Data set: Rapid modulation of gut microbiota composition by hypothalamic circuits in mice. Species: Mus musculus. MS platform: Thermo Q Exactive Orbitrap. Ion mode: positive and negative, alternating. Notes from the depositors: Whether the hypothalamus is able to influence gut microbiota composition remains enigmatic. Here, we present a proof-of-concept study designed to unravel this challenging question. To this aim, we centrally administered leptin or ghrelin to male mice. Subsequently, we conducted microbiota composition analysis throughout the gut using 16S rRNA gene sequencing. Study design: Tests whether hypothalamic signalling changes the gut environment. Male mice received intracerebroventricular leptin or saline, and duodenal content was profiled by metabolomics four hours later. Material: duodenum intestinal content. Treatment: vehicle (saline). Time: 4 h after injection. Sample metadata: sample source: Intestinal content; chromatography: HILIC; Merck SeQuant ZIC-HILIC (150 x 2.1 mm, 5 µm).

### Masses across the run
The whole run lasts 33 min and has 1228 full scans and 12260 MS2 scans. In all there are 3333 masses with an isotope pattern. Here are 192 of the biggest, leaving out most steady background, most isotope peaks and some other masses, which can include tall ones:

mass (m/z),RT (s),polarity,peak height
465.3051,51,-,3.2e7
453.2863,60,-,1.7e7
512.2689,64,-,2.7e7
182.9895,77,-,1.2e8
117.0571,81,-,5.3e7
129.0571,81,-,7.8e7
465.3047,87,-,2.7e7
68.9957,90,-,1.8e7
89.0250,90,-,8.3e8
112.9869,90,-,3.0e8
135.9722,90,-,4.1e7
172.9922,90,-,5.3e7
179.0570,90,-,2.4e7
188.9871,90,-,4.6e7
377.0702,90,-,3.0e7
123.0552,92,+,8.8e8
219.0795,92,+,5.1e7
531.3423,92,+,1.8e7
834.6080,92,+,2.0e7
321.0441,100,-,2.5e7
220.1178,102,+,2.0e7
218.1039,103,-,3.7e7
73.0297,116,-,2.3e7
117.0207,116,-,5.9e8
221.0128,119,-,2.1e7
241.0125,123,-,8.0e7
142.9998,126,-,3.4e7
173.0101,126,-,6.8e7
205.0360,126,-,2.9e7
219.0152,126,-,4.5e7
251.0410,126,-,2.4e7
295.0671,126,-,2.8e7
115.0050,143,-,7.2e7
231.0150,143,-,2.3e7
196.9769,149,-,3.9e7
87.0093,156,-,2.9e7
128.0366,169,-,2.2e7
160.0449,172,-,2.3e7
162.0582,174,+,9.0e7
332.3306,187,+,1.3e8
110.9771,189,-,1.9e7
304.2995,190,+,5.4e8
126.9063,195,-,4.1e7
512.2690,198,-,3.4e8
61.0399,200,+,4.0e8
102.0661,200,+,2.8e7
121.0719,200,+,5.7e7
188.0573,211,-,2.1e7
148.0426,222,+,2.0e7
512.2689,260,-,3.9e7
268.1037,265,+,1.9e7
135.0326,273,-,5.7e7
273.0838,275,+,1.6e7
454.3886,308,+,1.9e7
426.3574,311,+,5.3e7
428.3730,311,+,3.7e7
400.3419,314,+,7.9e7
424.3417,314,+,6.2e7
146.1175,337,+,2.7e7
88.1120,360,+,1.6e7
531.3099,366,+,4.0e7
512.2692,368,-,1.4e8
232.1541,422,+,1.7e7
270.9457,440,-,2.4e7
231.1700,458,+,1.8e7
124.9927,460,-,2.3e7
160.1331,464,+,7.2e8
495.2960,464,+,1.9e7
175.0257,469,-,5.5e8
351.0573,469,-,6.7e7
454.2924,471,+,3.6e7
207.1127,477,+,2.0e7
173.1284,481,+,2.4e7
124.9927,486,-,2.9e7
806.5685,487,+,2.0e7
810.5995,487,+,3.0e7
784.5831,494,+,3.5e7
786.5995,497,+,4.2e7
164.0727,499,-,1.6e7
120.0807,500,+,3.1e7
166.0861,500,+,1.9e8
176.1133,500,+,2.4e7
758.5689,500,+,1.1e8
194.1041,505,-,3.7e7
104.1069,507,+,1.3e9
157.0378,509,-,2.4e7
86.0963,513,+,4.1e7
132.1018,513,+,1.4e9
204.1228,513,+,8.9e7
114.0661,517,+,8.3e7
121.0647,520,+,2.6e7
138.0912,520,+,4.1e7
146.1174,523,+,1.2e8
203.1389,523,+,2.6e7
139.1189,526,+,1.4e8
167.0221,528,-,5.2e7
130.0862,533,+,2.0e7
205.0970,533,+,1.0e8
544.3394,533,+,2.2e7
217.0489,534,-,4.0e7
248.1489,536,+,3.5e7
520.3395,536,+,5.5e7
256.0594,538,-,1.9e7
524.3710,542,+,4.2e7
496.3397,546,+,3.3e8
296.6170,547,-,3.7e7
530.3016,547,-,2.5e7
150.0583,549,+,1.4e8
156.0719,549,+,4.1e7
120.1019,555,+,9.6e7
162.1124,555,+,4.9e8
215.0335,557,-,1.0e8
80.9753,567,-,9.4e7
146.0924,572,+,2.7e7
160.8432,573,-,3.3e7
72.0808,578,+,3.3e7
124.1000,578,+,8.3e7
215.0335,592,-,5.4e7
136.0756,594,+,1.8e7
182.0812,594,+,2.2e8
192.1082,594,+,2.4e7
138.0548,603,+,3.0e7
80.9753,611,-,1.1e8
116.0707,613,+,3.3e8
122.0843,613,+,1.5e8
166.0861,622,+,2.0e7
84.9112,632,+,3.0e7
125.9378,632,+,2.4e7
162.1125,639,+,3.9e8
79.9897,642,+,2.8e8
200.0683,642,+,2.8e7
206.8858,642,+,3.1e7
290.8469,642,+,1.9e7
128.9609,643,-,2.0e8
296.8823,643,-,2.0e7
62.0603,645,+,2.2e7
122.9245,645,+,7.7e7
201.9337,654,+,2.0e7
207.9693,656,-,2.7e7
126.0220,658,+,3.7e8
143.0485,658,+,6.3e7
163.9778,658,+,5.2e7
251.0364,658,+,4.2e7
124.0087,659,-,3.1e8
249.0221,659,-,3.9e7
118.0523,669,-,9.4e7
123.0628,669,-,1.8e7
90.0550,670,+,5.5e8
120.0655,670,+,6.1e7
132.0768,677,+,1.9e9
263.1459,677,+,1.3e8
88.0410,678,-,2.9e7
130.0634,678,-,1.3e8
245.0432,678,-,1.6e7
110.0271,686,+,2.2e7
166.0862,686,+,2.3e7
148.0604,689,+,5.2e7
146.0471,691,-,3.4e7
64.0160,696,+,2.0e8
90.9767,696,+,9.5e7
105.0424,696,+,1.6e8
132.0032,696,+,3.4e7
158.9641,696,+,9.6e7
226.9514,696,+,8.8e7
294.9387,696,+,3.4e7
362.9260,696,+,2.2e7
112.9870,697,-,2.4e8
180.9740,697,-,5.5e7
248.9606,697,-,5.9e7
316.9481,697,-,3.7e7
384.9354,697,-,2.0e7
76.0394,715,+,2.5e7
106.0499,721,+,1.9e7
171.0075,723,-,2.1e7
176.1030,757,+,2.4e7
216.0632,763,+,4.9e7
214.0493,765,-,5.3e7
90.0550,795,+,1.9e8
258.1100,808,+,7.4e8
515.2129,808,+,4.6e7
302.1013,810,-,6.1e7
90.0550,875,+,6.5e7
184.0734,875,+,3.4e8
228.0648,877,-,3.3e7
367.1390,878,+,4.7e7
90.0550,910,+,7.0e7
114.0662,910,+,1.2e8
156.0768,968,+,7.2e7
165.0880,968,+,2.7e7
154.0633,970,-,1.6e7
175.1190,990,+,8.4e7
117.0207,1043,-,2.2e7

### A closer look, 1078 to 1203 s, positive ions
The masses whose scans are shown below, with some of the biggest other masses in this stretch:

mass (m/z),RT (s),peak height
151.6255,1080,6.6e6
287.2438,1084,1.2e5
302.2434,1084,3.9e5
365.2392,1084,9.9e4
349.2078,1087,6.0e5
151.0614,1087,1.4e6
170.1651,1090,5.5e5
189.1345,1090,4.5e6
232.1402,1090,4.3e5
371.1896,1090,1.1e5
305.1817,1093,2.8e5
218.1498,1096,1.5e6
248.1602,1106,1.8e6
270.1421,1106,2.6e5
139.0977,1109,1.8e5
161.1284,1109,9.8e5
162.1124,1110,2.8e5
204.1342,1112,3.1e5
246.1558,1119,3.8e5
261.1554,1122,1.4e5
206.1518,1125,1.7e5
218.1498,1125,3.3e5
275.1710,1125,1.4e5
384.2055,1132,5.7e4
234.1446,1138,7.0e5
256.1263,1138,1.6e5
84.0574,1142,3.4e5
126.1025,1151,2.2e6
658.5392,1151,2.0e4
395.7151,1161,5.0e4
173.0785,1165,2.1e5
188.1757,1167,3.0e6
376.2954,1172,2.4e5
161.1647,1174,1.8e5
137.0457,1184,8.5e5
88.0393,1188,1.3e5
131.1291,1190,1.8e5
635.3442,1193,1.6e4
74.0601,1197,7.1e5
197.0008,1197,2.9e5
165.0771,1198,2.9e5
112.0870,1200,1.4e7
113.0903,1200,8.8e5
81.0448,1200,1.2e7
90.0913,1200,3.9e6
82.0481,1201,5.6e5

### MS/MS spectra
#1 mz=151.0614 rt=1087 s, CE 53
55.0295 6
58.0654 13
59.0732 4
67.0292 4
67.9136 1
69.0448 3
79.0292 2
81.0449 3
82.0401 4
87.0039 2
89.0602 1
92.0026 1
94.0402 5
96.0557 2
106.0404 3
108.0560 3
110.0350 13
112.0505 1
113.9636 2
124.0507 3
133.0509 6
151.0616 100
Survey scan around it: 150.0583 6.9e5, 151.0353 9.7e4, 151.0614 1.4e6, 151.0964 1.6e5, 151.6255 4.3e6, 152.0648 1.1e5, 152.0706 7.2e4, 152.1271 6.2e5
Composition C6H7N4O+; not identified further.
Annotated peaks:
  151.0616 = C6H7N4O+ (precursor)
  133.0509 = C6H5N4+ loss of H2O
  124.0507 = C5H6N3O+ loss of HCN
  112.0505 = C4H6N3O+ loss of C2HN
  110.0350 = C4H4N3O+ loss of C2H3N
  108.0560 = C5H6N3+ loss of HNCO
  106.0404 = C5H4N3+ loss of CH3NO
  96.0557 = C4H6N3+ loss of C2HNO
  94.0402 = C4H4N3+ loss of C2H3NO
  82.0401 = C3H4N3+ loss of C3H3NO
  81.0449 = C4H5N2+ loss of C2H2N2O
  79.0292 = C4H3N2+ loss of C2H4N2O
  69.0448 = C3H5N2+ loss of C3H2N2O
  67.0292 = C3H3N2+ loss of C3H4N2O
  55.0295 = C2H3N2+ loss of C4H4N2O

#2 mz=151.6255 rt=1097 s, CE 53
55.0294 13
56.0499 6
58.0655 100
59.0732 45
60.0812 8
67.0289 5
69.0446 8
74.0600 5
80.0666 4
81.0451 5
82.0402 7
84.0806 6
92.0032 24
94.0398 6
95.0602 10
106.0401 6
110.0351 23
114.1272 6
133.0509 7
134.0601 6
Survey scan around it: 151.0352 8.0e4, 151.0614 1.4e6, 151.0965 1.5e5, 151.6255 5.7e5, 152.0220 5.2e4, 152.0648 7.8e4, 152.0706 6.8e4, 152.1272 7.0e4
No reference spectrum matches. No confident formula.

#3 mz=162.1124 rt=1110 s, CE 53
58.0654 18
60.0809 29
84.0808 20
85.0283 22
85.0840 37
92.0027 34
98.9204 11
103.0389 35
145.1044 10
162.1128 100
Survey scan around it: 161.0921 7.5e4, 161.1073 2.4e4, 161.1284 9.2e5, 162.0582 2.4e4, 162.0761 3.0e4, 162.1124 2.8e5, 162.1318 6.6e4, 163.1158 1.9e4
Composition C7H16NO3+; not identified further.
Annotated peaks:
  162.1128 = C7H16NO3+ (precursor)
  103.0389 = C4H7O3+ loss of C3H9N
  85.0283 = C4H5O2+
  84.0808 = C5H10N+ loss of C2H6O3
  60.0809 = C3H10N+ loss of C4H6O3
  58.0654 = C3H8N+ loss of C4H8O3

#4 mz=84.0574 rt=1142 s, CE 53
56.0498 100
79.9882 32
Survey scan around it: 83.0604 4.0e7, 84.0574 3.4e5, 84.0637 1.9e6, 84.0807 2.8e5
C3H6N3+; most likely C3H5N3 as [M+H]+. No structure assigned. The spectrum may be mixed.

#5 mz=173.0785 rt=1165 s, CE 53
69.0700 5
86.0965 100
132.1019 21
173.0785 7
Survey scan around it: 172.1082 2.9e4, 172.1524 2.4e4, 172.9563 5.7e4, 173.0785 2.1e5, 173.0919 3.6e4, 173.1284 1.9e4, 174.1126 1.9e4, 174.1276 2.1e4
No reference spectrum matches. No confident formula.

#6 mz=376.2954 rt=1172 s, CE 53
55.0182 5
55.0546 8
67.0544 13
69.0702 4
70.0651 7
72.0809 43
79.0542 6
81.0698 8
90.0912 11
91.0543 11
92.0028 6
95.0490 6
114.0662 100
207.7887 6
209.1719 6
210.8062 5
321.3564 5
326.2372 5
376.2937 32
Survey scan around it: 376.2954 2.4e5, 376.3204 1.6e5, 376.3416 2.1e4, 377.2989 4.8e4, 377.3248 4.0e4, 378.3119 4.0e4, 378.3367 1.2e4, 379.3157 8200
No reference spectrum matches. Tentative formulas, best first: C22H38N3O2+, score 0.89. The first would be C22H37N3O2 as [M+H]+. If C22H38N3O2+: fragments: 114.0662 C4H8N3O+, 95.0490 C6H7O+, 91.0543 C7H7+, 90.0912 C4H12NO+, 81.0698 C6H9+, 79.0542 C6H7+, 72.0809 C4H10N+, 70.0651 C4H8N+, 69.0702 C5H9+, 67.0544 C5H7+, 55.0546 C4H7+, 55.0182 C3H3O+.

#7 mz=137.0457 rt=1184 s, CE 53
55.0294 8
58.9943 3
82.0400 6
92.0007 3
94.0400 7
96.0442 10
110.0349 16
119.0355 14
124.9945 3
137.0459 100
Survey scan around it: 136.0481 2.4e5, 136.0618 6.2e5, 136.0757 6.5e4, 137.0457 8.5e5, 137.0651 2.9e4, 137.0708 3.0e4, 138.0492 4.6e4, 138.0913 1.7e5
[M+H]+ of C5H4N4O, probably Hypoxanthine, Oc1ncnc2nc[nH]c12.
Ranked candidates for C5H4N4O [M+H]+:
  Hypoxanthine, Oc1ncnc2nc[nH]c12, p=79%
  Allopurinol, Oc1ncnc2n[nH]cc12, p=5%
  something else, p=16%
Annotated peaks:
  137.0459 = C5H5N4O+ (precursor)
  119.0355 = C5H3N4+ loss of H2O
  110.0349 = C4H4N3O+ loss of HCN
  94.0400 = C4H4N3+ loss of HNCO
  92.0007 = C4N2O+•
  82.0400 = C3H4N3+ loss of C2HNO
  55.0294 = C2H3N2+ loss of C3H2N2O

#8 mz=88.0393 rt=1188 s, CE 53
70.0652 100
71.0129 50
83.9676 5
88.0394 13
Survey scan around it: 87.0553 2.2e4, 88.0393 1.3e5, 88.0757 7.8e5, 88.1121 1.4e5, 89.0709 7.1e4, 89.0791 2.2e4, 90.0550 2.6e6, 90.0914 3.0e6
Composition C3H6NO2+; not identified further. The spectrum may be mixed.

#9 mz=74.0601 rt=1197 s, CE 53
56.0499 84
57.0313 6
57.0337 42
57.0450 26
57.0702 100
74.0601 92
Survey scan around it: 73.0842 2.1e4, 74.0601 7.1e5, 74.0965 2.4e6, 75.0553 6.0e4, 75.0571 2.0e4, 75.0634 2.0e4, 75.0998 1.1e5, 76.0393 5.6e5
C3H8NO+; most likely C3H7NO as [M+H]+. No structure assigned. The spectrum may be mixed.
Ranked candidates for C3H7NO [M+H]+:
  Propanamide, CCC(N)=O, p=8%
  Aminoacetone, CC(=O)CN, p=8%
  3-Aminopropanal, NCCC=O, p=6%
  2-aminocyclopropan-1-ol, NC1CC1O, p=3%
  something else, p=75%
Annotated peaks:
  74.0601 = C3H8NO+ (precursor)
  57.0337 = C3H5O+ loss of NH3
  56.0499 = C3H6N+ loss of H2O

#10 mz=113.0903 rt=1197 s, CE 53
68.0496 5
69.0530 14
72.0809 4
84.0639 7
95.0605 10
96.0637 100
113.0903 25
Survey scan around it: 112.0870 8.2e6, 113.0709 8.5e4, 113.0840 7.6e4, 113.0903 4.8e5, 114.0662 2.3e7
Composition C5H10N3+; not identified further. What was isolated is the M+1 isotope of that ion.

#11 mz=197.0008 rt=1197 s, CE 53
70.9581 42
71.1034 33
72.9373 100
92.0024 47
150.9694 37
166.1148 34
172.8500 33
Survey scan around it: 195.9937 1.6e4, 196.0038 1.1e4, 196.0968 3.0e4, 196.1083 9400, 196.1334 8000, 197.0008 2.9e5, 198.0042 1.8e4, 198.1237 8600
Likely inorganic or metal-containing ion.

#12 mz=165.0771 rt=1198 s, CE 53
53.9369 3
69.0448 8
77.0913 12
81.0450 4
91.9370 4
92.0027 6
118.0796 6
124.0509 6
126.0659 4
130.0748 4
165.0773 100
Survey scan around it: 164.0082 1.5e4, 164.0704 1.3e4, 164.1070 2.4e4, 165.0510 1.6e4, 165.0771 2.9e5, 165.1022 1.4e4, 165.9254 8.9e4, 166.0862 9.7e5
Ion formula probably C7H9N4O+.

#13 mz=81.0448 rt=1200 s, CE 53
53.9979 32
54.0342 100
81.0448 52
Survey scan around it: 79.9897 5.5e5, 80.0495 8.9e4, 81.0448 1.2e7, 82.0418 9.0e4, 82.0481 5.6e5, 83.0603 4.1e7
C4H5N2+; most likely C4H4N2 as [M+H]+. No structure assigned.
Ranked candidates for C4H4N2 [M+H]+:
  Pyrimidine, c1cncnc1, p=20%
  Pyrazine, c1cnccn1, p=20%
  Pyridazine, c1ccnnc1, p=7%
  something else, p=53%
Annotated peaks:
  81.0448 = C4H5N2+ (precursor)
  54.0342 = C3H4N+ loss of HCN

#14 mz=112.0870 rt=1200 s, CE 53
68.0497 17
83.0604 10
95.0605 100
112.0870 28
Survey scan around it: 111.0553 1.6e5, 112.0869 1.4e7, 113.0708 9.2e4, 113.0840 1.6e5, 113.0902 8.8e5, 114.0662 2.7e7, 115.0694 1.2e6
[M+H]+ of C5H9N3, probably Histamine, NCCc1c[nH]cn1.
Ranked candidates for C5H9N3 [M+H]+:
  Histamine, NCCc1c[nH]cn1, p=82%
  something else, p=18%
Annotated peaks:
  112.0870 = C5H10N3+ (precursor)
  95.0605 = C5H7N2+ loss of NH3
  83.0604 = C4H7N2+ loss of CH3N
  68.0497 = C4H6N+ loss of CH4N2

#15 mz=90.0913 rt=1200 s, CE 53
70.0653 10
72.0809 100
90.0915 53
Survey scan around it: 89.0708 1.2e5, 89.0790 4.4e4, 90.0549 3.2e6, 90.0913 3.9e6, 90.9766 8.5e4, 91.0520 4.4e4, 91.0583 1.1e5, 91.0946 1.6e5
[M+H]+ of C4H11NO, probably Dimethylethanolamine, CN(C)CCO. Likely class: Organonitrogen compounds.
Ranked candidates for C4H11NO [M+H]+:
  Dimethylethanolamine, CN(C)CCO, p=77%
  something else, p=23%
Annotated peaks:
  90.0915 = C4H12NO+ (precursor)
  72.0809 = C4H10N+ loss of H2O

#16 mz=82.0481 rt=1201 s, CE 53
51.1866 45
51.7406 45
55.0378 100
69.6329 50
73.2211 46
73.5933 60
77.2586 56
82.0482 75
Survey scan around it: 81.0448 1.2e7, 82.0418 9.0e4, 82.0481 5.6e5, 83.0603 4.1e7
Composition C4H5N2+; not identified further. What was isolated is the M+1 isotope of that ion.

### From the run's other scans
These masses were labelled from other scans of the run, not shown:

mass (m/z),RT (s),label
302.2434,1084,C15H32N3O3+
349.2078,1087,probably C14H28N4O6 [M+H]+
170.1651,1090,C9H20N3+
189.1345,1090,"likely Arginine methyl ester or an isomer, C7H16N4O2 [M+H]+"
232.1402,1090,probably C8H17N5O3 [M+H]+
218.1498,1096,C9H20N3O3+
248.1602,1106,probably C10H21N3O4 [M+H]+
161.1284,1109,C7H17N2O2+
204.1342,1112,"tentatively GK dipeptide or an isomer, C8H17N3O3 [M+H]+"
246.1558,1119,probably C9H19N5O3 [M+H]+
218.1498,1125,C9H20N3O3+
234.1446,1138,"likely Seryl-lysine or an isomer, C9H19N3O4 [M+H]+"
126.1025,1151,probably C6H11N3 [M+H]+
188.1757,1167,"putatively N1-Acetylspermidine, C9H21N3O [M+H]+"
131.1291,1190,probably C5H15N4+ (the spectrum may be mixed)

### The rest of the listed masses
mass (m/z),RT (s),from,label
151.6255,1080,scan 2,unknown
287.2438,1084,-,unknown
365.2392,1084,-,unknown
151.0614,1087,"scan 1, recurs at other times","C6H7N4O+ (perhaps background, or a peak's tail)"
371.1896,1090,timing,probably [M+Na]+ of the molecule that gives 349.2078 (C14H28N4O6)
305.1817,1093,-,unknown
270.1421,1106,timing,probably [M+Na]+ of the molecule that gives 248.1602 (C10H21N3O4)
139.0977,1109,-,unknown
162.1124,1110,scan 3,C7H16NO3+
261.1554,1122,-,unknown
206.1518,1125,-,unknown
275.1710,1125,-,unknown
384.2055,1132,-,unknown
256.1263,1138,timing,probably [M+Na]+ of the molecule that gives 234.1446 (likely Seryl-lysine or an isomer)
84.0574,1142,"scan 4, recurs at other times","probably C3H5N3 [M+H]+ (the spectrum may be mixed) (perhaps background, or a peak's tail)"
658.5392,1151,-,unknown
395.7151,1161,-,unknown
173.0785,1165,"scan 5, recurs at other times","unknown (perhaps background, or a peak's tail)"
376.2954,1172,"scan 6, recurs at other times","unknown (perhaps background, or a peak's tail)"
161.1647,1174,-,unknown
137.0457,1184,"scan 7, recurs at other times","likely Hypoxanthine, C5H4N4O [M+H]+ (perhaps background, or a peak's tail)"
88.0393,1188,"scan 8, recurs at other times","probably C3H6NO2+ (the spectrum may be mixed) (perhaps background, or a peak's tail)"
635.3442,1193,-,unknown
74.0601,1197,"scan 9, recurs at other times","probably C3H7NO [M+H]+ (the spectrum may be mixed) (perhaps background, or a peak's tail)"
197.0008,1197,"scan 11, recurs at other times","probably an inorganic or metal-containing ion (perhaps background, or a peak's tail)"
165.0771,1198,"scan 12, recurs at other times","tentatively C7H9N4O+ (perhaps background, or a peak's tail)"
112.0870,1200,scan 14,"likely Histamine, C5H9N3 [M+H]+"
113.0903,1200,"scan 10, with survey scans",probably an isotope peak of 112.0870
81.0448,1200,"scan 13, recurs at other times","probably C4H4N2 [M+H]+ (perhaps background, or a peak's tail)"
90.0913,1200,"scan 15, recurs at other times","likely Dimethylethanolamine, C4H11NO [M+H]+ (perhaps background, or a peak's tail)"
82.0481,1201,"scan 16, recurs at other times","perhaps an isotope peak of C4H5N2+ (perhaps background, or a peak's tail)"

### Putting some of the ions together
- At 1087 s, 2 masses probably come from one molecule, C14H28N4O6: 349.2078 [M+H]+ and 371.1896 [M+Na]+.
- At 1106 s, 2 masses probably come from one molecule, C10H21N3O4: 248.1602 [M+H]+ and 270.1421 [M+Na]+.
- At 1138 s, 2 masses probably come from one molecule, likely Seryl-lysine or an isomer (C9H19N3O4): 234.1446 [M+H]+ and 256.1263 [M+Na]+.